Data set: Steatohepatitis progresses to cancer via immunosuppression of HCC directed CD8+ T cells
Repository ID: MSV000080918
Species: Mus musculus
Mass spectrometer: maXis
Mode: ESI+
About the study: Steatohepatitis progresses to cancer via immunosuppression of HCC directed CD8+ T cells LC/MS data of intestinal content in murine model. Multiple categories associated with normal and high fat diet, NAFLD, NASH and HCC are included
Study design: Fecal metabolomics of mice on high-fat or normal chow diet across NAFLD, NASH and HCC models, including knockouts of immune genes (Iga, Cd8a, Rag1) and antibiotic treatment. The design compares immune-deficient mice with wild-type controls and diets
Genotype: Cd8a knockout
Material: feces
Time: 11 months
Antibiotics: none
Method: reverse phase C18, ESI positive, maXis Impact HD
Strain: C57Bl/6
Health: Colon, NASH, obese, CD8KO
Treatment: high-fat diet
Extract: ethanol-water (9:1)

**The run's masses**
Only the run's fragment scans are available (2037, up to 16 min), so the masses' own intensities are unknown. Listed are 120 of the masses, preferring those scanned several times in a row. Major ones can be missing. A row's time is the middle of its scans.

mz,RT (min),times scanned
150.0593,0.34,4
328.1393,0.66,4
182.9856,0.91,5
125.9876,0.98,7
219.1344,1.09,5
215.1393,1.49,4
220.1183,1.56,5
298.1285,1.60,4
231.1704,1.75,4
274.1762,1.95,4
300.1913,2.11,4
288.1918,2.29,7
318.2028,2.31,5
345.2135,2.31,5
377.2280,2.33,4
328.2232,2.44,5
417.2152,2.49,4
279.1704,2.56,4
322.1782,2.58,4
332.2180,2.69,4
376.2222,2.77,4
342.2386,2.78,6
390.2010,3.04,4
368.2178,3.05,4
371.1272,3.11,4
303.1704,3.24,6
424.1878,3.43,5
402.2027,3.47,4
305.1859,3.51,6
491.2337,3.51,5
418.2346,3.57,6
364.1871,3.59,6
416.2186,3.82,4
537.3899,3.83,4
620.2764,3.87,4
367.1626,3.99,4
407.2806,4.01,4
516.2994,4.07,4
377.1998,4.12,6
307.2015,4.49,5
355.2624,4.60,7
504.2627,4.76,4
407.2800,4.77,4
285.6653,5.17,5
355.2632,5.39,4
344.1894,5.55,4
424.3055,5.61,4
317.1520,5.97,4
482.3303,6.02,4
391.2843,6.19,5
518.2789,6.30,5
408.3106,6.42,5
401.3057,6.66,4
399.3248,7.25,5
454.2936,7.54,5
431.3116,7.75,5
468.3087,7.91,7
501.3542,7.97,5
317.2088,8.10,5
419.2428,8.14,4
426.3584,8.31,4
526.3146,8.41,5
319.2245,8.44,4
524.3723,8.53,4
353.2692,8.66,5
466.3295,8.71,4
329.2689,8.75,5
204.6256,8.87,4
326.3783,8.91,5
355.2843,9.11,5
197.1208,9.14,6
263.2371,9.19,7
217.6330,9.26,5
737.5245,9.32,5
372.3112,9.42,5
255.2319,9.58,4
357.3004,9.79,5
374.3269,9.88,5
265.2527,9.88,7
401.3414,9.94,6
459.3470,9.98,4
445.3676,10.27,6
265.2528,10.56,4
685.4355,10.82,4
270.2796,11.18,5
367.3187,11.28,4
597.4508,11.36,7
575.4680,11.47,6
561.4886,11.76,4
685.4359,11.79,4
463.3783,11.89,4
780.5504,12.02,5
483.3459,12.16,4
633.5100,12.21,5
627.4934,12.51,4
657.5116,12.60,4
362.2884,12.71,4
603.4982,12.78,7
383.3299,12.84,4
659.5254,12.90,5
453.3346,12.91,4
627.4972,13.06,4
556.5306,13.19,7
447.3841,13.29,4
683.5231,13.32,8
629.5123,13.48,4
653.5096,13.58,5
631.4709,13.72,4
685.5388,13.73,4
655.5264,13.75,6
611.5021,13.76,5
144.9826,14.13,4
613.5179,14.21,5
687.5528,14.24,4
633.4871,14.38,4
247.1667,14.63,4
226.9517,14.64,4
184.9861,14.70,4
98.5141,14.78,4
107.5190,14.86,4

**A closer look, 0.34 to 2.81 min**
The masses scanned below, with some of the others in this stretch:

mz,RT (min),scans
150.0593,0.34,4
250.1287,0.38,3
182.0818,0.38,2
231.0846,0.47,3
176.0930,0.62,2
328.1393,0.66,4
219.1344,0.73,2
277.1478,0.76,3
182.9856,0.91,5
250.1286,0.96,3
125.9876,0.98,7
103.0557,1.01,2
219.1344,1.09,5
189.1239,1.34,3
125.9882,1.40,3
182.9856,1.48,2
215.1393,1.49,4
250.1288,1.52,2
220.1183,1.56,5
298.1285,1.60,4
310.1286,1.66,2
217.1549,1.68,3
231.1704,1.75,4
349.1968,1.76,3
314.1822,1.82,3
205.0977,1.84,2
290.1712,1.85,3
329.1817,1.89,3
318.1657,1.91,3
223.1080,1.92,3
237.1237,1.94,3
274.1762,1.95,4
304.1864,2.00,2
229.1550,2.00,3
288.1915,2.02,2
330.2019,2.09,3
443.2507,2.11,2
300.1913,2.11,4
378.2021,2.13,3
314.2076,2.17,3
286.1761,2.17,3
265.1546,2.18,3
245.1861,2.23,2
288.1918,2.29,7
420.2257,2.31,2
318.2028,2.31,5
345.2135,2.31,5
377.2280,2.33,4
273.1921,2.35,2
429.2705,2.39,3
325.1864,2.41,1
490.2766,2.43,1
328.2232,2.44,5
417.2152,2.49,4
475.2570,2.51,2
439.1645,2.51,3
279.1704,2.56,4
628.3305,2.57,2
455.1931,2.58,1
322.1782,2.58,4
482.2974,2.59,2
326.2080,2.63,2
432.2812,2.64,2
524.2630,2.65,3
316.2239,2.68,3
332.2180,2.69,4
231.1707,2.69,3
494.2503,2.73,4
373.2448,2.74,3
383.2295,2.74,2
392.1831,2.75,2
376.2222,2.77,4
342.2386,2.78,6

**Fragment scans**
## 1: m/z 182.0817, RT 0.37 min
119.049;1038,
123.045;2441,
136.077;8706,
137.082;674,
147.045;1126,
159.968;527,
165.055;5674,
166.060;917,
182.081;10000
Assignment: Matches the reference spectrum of Tyrosine. Formula C9H11NO3, ion [M+H]+, structure NC(Cc1ccc(O)cc1)C(=O)O.
Peaks: 119.049 = C8H7O+ (loss of CH5NO2); 123.045 = C7H7O2+ (loss of C2H5NO); 136.077 = C8H10NO+ (loss of CH2O2); 147.045 = C9H7O2+ (loss of H2O + NH3); 165.055 = C9H9O3+ (loss of NH3); 182.081 = precursor

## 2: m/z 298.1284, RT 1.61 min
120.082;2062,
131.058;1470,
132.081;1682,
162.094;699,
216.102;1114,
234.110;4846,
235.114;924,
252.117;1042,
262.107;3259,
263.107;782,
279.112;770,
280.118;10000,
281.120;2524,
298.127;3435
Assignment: C14H20NO6+; most likely C14H19NO6 as [M+H]+. No structure assigned. Likely class: Carboxylic acids and derivatives.
Peaks: 132.081 = C9H10N+ (loss of C5H10O6); 216.102 = C13H14NO2+; 280.118 = C14H18NO5+ (loss of H2O); 298.127 = precursor
Ranked candidates for C14H19NO6 [M+H]+: O=C(O)C(Cc1ccccc1)NCC1(O)OCC(O)C1O (0.24); O=C(O)C(Cc1ccccc1)NCC(=O)C(O)C(O)CO (0.19); none of these (0.57)

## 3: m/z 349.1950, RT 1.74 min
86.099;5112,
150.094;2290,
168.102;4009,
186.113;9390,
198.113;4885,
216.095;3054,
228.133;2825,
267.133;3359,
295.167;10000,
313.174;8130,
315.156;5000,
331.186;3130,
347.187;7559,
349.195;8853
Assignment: Mass differences fit H2O to 331.186, 2 H2O to 313.174.

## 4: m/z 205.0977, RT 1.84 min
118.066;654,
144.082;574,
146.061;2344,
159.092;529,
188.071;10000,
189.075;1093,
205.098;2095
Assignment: Tryptophan, C11H12N2O2, [M+H]+, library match (level 2). SMILES NC(Cc1c[nH]c2ccccc12)C(=O)O The spectrum does not separate it from O=C(O)CNCc1c[nH]c2ccccc12. Belongs to Indoles and derivatives.
Peaks: 118.066 = C8H8N+ (loss of C3H5NO2); 144.082 = C10H10N+ (loss of CH3NO2); 146.061 = C9H8NO+ (loss of C2H5NO); 159.092 = C10H11N2+ (loss of CH2O2); 188.071 = C11H10NO2+ (loss of NH3); 205.098 = precursor

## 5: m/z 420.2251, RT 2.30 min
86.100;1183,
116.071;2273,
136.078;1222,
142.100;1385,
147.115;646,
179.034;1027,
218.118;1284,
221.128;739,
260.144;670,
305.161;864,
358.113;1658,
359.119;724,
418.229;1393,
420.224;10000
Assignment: Tentative composition C20H30N5O5+. This scan alone may not settle the call.

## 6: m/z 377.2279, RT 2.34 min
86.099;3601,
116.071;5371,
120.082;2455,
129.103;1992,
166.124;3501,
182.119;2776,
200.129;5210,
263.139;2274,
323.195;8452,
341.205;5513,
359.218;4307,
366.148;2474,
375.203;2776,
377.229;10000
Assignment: C17H33N2O7+; most likely C17H32N2O7 as [M+H]+. No structure assigned. This scan alone may not settle the call.
Peaks: 116.071 = C5H10NO2+; 120.082 = C8H10N+; 129.103 = C6H13N2O+; 166.124 = C10H16NO+; 182.119 = C10H16NO2+ (loss of C7H17NO5); 200.129 = C10H18NO3+ (loss of C7H15NO4); 359.218 = C17H31N2O6+ (loss of H2O); 377.229 = precursor

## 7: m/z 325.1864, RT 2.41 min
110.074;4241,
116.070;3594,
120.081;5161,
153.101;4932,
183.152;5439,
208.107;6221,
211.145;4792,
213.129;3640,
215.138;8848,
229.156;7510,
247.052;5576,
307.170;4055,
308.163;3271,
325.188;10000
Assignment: Tentative composition C15H25N4O4+. This ion alone may not settle the call.

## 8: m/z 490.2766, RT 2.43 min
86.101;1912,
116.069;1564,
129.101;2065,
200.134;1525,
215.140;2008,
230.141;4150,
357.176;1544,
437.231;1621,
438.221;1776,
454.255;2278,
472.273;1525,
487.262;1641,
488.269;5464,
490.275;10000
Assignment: No annotation.

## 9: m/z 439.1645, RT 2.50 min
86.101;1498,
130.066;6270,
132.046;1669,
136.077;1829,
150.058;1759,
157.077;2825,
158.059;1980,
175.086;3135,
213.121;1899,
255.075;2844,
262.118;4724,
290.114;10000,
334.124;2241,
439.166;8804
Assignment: Tentative composition C19H27N4O6S+. This scan alone may not settle the call.
Peaks: 130.066 = C9H8N+; 132.046 = C8H6NO+; 136.077 = C8H10NO+; 150.058 = C5H12NO2S+; 157.077 = C10H9N2+; 175.086 = C10H11N2O+; 213.121 = C5H17N4O5+; 290.114 = C14H16N3O4+ (loss of C5H11NO2S); 334.124 = C16H20N3O3S+ (loss of C3H7NO3); 439.166 = precursor

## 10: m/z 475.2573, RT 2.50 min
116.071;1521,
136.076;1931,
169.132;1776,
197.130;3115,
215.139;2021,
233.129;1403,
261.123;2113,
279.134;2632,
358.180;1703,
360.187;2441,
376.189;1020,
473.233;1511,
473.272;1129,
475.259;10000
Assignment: C24H35N4O6+; most likely C24H34N4O6 as [M+H]+. No structure assigned. This scan alone may not settle the call.
Peaks: 116.071 = C5H10NO2+; 136.076 = C8H10NO+; 197.130 = C10H17N2O2+; 233.129 = C13H17N2O2+; 279.134 = C14H19N2O4+ (loss of C10H16N2O2); 360.187 = C23H24N2O2+•; 376.189 = C19H26N3O5+ (loss of C5H9NO); 475.259 = precursor
Ranked candidates for C24H34N4O6 [M+H]+: CC(C)C(N)C(=O)N1CCCC1C(=O)NC(Cc1ccc(O)cc1)C(=O)N1CCCC1C(=O)O (in silico) (0.07); CC(C)C(NC(=O)C1CCCN1C(=O)C(N)Cc1ccc(O)cc1)C(=O)N1CCCC1C(=O)O (in silico) (0.03); none of these (0.90)

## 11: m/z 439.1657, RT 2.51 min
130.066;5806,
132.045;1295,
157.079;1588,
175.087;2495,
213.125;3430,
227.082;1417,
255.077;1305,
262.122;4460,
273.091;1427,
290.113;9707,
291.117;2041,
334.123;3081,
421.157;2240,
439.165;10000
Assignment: Tentative composition C19H27N4O6S+. This scan alone may not settle the call.
Peaks: 130.066 = C9H8N+; 132.045 = C8H6NO+; 175.087 = C10H11N2O+; 213.125 = C10H17N2O3+; 273.091 = C11H17N2O4S+ (loss of C8H10N2O2); 334.123 = C16H20N3O3S+ (loss of C3H7NO3); 421.157 = C19H25N4O5S+ (loss of H2O); 439.165 = precursor

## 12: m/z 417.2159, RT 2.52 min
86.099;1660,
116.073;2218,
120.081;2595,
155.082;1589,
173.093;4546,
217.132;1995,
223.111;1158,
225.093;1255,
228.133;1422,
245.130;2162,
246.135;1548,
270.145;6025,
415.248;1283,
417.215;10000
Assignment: C21H29N4O5+; most likely C21H28N4O5 as [M+H]+. No structure assigned. This scan alone may not settle the call.
Peaks: 120.081 = C8H10N+; 155.082 = C7H11N2O2+; 173.093 = C7H13N2O3+; 223.111 = C14H13N3+•; 225.093 = C15H13O2+ (loss of C6H16N4O3); 245.130 = C14H17N2O2+ (loss of C7H12N2O3); 246.135 = C11H20NO5+ (loss of C10H9N3); 270.145 = C12H20N3O4+ (loss of C9H9NO); 417.215 = precursor
Ranked candidates for C21H28N4O5 [M+H]+: NC(Cc1ccccc1)C(=O)N1CCCC1C(=O)NCC(=O)N1CCCC1C(=O)O (0.45); O=C(O)CNC(=O)C1CCCN1C(=O)C(Cc1ccccc1)NC(=O)C1CCCN1 (0.05); none of these (0.50)

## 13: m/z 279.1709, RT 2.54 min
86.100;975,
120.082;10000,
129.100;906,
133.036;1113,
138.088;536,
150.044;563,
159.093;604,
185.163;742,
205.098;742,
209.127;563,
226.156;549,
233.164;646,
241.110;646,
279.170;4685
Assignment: C15H23N2O3+; most likely C15H22N2O3 as [M+H]+. No structure assigned.
Peaks: 120.082 = C8H10N+ (loss of C7H13NO3); 159.093 = C10H11N2+ (loss of C5H12O3); 205.098 = C11H13N2O2+ (loss of C4H10O); 279.170 = precursor

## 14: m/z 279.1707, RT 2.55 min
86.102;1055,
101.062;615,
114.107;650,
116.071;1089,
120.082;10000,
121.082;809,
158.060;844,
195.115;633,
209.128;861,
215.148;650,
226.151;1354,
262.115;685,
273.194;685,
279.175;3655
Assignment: C15H23N2O3+; most likely C15H22N2O3 as [M+H]+. No structure assigned. Likely class: Carboxylic acids and derivatives.
Peaks: 116.071 = C5H10NO2+ (loss of C10H13NO); 120.082 = C8H10N+ (loss of C7H13NO3); 279.175 = precursor

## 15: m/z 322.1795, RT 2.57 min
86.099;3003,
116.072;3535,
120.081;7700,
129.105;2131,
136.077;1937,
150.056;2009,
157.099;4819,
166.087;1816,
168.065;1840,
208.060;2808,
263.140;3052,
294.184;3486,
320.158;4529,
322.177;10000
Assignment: Small ions: 136.077 C8H10NO+, 120.081 C8H10N+, 116.072 C5H10NO2+.

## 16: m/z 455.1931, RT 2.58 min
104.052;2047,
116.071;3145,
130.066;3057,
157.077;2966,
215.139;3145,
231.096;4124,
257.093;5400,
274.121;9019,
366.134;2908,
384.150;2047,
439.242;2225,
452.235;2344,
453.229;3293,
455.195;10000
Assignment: Small ions: 157.077 C10H9N2+, 130.066 C9H8N+, 116.071 C5H10NO2+.

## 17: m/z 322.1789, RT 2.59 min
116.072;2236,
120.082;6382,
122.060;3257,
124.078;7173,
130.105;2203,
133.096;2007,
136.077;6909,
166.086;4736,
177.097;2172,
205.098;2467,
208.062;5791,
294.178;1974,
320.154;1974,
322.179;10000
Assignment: Small ions: 136.077 C8H10NO+, 120.082 C8H10N+, 116.072 C5H10NO2+.

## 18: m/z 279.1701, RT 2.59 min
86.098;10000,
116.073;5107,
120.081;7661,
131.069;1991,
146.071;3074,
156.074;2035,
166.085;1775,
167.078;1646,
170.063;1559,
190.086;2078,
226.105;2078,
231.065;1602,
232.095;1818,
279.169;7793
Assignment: Small ions: 120.081 C8H10N+.

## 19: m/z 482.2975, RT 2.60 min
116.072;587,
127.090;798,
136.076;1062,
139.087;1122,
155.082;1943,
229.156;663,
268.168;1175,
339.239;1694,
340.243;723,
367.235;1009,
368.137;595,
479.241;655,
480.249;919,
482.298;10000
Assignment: C23H40N5O6+; most likely C23H39N5O6 as [M+H]+. No structure assigned. Likely class: Polypeptides. This scan alone may not settle the call.
Peaks: 136.076 = C8H10NO+; 139.087 = C7H11N2O+; 155.082 = C7H11N2O2+; 229.156 = C11H21N2O3+; 339.239 = C17H31N4O3+ (loss of C6H9NO3); 367.235 = C18H31N4O4+ (loss of C5H9NO2); 482.298 = precursor

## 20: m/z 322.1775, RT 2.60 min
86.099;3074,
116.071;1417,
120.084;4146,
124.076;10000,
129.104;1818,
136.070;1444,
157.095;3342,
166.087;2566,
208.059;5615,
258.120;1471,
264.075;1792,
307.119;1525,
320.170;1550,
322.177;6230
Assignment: Tentative composition C16H24N3O4+. This scan alone may not settle the call.

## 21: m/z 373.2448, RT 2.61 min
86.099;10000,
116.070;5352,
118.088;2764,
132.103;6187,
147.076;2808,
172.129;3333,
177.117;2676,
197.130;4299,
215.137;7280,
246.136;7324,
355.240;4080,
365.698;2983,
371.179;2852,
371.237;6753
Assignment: Tentative composition C17H33N4O5+. This scan alone may not settle the call.

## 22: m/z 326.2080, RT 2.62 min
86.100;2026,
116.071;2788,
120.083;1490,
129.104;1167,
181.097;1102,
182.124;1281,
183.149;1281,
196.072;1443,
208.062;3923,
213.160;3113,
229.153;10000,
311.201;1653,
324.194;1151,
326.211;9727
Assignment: Ion formula C16H28N3O4+; adduct and structure open. This scan alone may not settle the call.

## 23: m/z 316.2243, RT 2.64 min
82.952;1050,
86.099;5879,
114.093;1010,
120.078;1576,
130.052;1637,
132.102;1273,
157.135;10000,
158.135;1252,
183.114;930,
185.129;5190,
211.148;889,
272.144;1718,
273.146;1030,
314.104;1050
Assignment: C15H30N3O4+; most likely C15H29N3O4 as [M+H]+. No structure assigned. This scan alone may not settle the call.
Peaks: 132.102 = C6H14NO2+ (loss of C9H16N2O2); 157.135 = C8H17N2O+ (loss of C7H13NO3); 183.114 = C9H15N2O2+ (loss of C6H15NO2); 185.129 = C9H17N2O2+ (loss of C6H13NO2)

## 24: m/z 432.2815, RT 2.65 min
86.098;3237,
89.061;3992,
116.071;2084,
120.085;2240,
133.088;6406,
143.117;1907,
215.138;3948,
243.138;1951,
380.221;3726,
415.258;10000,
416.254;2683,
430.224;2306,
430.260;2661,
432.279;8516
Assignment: Mass differences fit NH3 to 415.258. Small ions: 116.071 C5H10NO2+, 89.061 C4H9O2+.

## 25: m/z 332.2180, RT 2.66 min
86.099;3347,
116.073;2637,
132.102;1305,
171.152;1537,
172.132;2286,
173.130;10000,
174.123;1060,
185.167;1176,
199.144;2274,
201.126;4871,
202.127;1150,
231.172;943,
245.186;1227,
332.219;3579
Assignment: C15H30N3O5+; most likely C15H29N3O5 as [M+H]+. No structure assigned.
Peaks: 132.102 = C6H14NO2+; 173.130 = C8H17N2O2+ (loss of C7H13NO3); 201.126 = C12H15N3+•; 231.172 = C11H23N2O3+ (loss of C4H7NO2); 245.186 = C12H25N2O3+ (loss of C3H5NO2); 332.219 = precursor
Ranked candidates for C15H29N3O5 [M+H]+: Ser-Ile-Ile, CCC(C)C(NC(=O)C(NC(=O)C(N)CO)C(C)CC)C(=O)O (0.14); Ser-Ile-Leu, CCC(C)C(NC(=O)C(N)CO)C(=O)NC(CC(C)C)C(=O)O (0.11); Ser-Leu-Leu, CC(C)CC(NC(=O)C(CC(C)C)NC(=O)C(N)CO)C(=O)O (0.10); Thr-Val-Leu, CC(C)CC(NC(=O)C(NC(=O)C(N)C(C)O)C(C)C)C(=O)O (0.08); Ser-Leu-Ile, CCC(C)C(NC(=O)C(CC(C)C)NC(=O)C(N)CO)C(=O)O (0.08); none of these (0.49)

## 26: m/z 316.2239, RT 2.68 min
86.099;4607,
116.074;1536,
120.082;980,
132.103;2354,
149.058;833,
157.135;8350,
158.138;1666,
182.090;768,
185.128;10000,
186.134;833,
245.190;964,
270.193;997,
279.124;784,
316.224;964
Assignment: Ion formula C15H30N3O4+; adduct and structure open. This scan alone may not settle the call.

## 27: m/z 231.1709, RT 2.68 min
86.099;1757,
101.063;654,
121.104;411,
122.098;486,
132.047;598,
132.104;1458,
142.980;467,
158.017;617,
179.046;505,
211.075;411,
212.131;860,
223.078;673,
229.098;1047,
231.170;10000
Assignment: Tentative composition C11H23N2O3+. This scan alone may not settle the call.

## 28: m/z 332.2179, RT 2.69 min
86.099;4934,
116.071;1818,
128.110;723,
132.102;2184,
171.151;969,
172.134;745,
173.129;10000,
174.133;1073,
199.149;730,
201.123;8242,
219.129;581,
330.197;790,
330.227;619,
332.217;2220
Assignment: C15H30N3O5+; most likely C15H29N3O5 as [M+H]+. No structure assigned. This scan alone may not settle the call.
Peaks: 116.071 = C5H10NO2+; 132.102 = C6H14NO2+; 172.134 = C9H18NO2+ (loss of C6H12N2O3); 173.129 = C8H17N2O2+ (loss of C7H13NO3); 201.123 = C9H17N2O3+ (loss of C6H13NO2); 332.217 = precursor

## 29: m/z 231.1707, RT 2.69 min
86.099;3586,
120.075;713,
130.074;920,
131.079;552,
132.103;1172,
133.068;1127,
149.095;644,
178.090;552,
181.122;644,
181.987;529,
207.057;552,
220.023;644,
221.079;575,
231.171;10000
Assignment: Ion formula C11H23N2O3+; adduct and structure open. This scan alone may not settle the call.

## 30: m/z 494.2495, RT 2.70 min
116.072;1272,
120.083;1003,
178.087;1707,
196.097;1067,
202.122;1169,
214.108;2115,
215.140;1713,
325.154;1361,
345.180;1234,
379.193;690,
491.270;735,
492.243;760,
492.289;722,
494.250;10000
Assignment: Not annotated.

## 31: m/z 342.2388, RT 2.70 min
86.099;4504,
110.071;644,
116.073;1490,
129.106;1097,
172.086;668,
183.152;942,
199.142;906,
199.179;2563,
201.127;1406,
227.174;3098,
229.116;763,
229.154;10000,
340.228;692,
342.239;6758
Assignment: Ion formula C17H32N3O4+; adduct and structure open. This scan alone may not settle the call.

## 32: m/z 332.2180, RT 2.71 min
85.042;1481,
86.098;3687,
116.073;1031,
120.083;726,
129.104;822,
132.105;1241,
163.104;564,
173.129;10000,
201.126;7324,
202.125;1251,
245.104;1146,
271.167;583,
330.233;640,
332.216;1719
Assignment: Ion formula C15H30N3O5+; adduct and structure open. This scan alone may not settle the call.
Peaks: 173.129 = C8H17N2O2+ (loss of C7H13NO3); 201.126 = C12H15N3+•; 271.167 = C13H23N2O4+ (loss of C2H7NO); 332.216 = precursor
Ranked candidates for C15H29N3O5 [M+H]+: Ser-Leu-Leu, CC(C)CC(NC(=O)C(CC(C)C)NC(=O)C(N)CO)C(=O)O (0.16); Ser-Ile-Ile, CCC(C)C(NC(=O)C(NC(=O)C(N)CO)C(C)CC)C(=O)O (0.13); Ser-Ile-Leu, CCC(C)C(NC(=O)C(N)CO)C(=O)NC(CC(C)C)C(=O)O (0.09); Ser-Leu-Ile, CCC(C)C(NC(=O)C(CC(C)C)NC(=O)C(N)CO)C(=O)O (0.07); none of these (0.55)

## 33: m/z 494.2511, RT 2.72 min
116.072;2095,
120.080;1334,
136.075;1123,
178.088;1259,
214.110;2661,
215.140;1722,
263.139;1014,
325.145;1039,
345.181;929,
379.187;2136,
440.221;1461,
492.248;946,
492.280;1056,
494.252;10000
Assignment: Mass differences fit 3 H2O to 440.221. Small ions: 120.080 C8H10N+.

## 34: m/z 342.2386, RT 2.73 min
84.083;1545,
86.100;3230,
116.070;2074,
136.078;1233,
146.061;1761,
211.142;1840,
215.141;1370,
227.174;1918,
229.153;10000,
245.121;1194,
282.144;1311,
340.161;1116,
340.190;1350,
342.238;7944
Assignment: Tentative composition C17H32N3O4+.

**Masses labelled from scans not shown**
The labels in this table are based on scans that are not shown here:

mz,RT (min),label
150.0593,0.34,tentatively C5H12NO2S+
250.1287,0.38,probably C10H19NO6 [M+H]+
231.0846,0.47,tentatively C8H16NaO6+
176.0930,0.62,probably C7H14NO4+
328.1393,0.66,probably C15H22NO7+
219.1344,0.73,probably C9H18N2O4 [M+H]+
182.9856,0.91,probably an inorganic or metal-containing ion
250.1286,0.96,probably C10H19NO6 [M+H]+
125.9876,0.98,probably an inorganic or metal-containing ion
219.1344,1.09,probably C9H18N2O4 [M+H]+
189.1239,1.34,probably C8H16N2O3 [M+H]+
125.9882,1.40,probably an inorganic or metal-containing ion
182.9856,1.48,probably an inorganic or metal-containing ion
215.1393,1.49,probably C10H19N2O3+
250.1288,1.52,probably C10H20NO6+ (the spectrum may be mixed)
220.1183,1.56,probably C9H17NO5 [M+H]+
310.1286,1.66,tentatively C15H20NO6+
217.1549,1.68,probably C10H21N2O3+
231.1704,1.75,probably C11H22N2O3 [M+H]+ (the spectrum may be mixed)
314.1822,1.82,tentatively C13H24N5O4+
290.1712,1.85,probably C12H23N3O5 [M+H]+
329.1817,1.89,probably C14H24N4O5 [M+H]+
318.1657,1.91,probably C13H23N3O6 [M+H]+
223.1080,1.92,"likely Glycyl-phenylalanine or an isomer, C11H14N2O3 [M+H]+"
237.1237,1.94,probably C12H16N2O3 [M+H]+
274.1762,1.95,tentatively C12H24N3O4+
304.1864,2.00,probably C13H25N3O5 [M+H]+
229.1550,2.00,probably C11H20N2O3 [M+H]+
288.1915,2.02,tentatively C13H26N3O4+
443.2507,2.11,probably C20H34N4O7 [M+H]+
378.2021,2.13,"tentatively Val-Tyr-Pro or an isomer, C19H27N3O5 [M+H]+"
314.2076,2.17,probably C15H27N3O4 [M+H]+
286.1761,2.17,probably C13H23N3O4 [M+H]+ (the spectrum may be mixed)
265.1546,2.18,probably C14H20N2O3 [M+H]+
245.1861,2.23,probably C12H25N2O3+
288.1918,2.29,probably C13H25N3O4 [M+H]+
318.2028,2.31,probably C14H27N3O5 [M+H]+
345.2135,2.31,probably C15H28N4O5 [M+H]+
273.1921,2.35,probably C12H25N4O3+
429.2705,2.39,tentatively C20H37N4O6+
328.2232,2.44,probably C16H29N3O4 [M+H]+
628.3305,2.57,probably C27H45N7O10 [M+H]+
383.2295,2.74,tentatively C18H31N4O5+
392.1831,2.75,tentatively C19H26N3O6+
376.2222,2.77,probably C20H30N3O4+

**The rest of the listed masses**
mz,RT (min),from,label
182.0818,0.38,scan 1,"putatively Tyrosine, C9H11NO3 [M+H]+"
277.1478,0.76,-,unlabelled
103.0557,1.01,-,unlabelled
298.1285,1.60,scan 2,probably C14H19NO6 [M+H]+
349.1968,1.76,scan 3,unlabelled
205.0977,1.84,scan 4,"putatively Tryptophan or an isomer, C11H12N2O2 [M+H]+"
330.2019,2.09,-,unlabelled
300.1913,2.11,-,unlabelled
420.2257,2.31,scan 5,tentatively C20H30N5O5+
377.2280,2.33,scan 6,probably C17H32N2O7 [M+H]+
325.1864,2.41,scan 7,tentatively C15H25N4O4+
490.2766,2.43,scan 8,unlabelled
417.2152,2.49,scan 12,probably C21H28N4O5 [M+H]+
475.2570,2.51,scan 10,probably C24H34N4O6 [M+H]+
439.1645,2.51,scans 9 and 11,tentatively C19H27N4O6S+
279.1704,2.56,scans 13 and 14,probably C15H22N2O3 [M+H]+
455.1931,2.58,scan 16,unlabelled
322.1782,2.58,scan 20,tentatively C16H24N3O4+
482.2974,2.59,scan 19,probably C23H39N5O6 [M+H]+
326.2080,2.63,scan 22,probably C16H28N3O4+
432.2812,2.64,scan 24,unlabelled
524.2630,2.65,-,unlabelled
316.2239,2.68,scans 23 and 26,probably C15H29N3O4 [M+H]+
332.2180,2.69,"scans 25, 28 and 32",probably C15H29N3O5 [M+H]+
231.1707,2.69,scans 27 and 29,tentatively C11H23N2O3+
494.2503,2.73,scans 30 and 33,unlabelled
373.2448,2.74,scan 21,tentatively C17H33N4O5+
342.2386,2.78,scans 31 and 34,probably C17H32N3O4+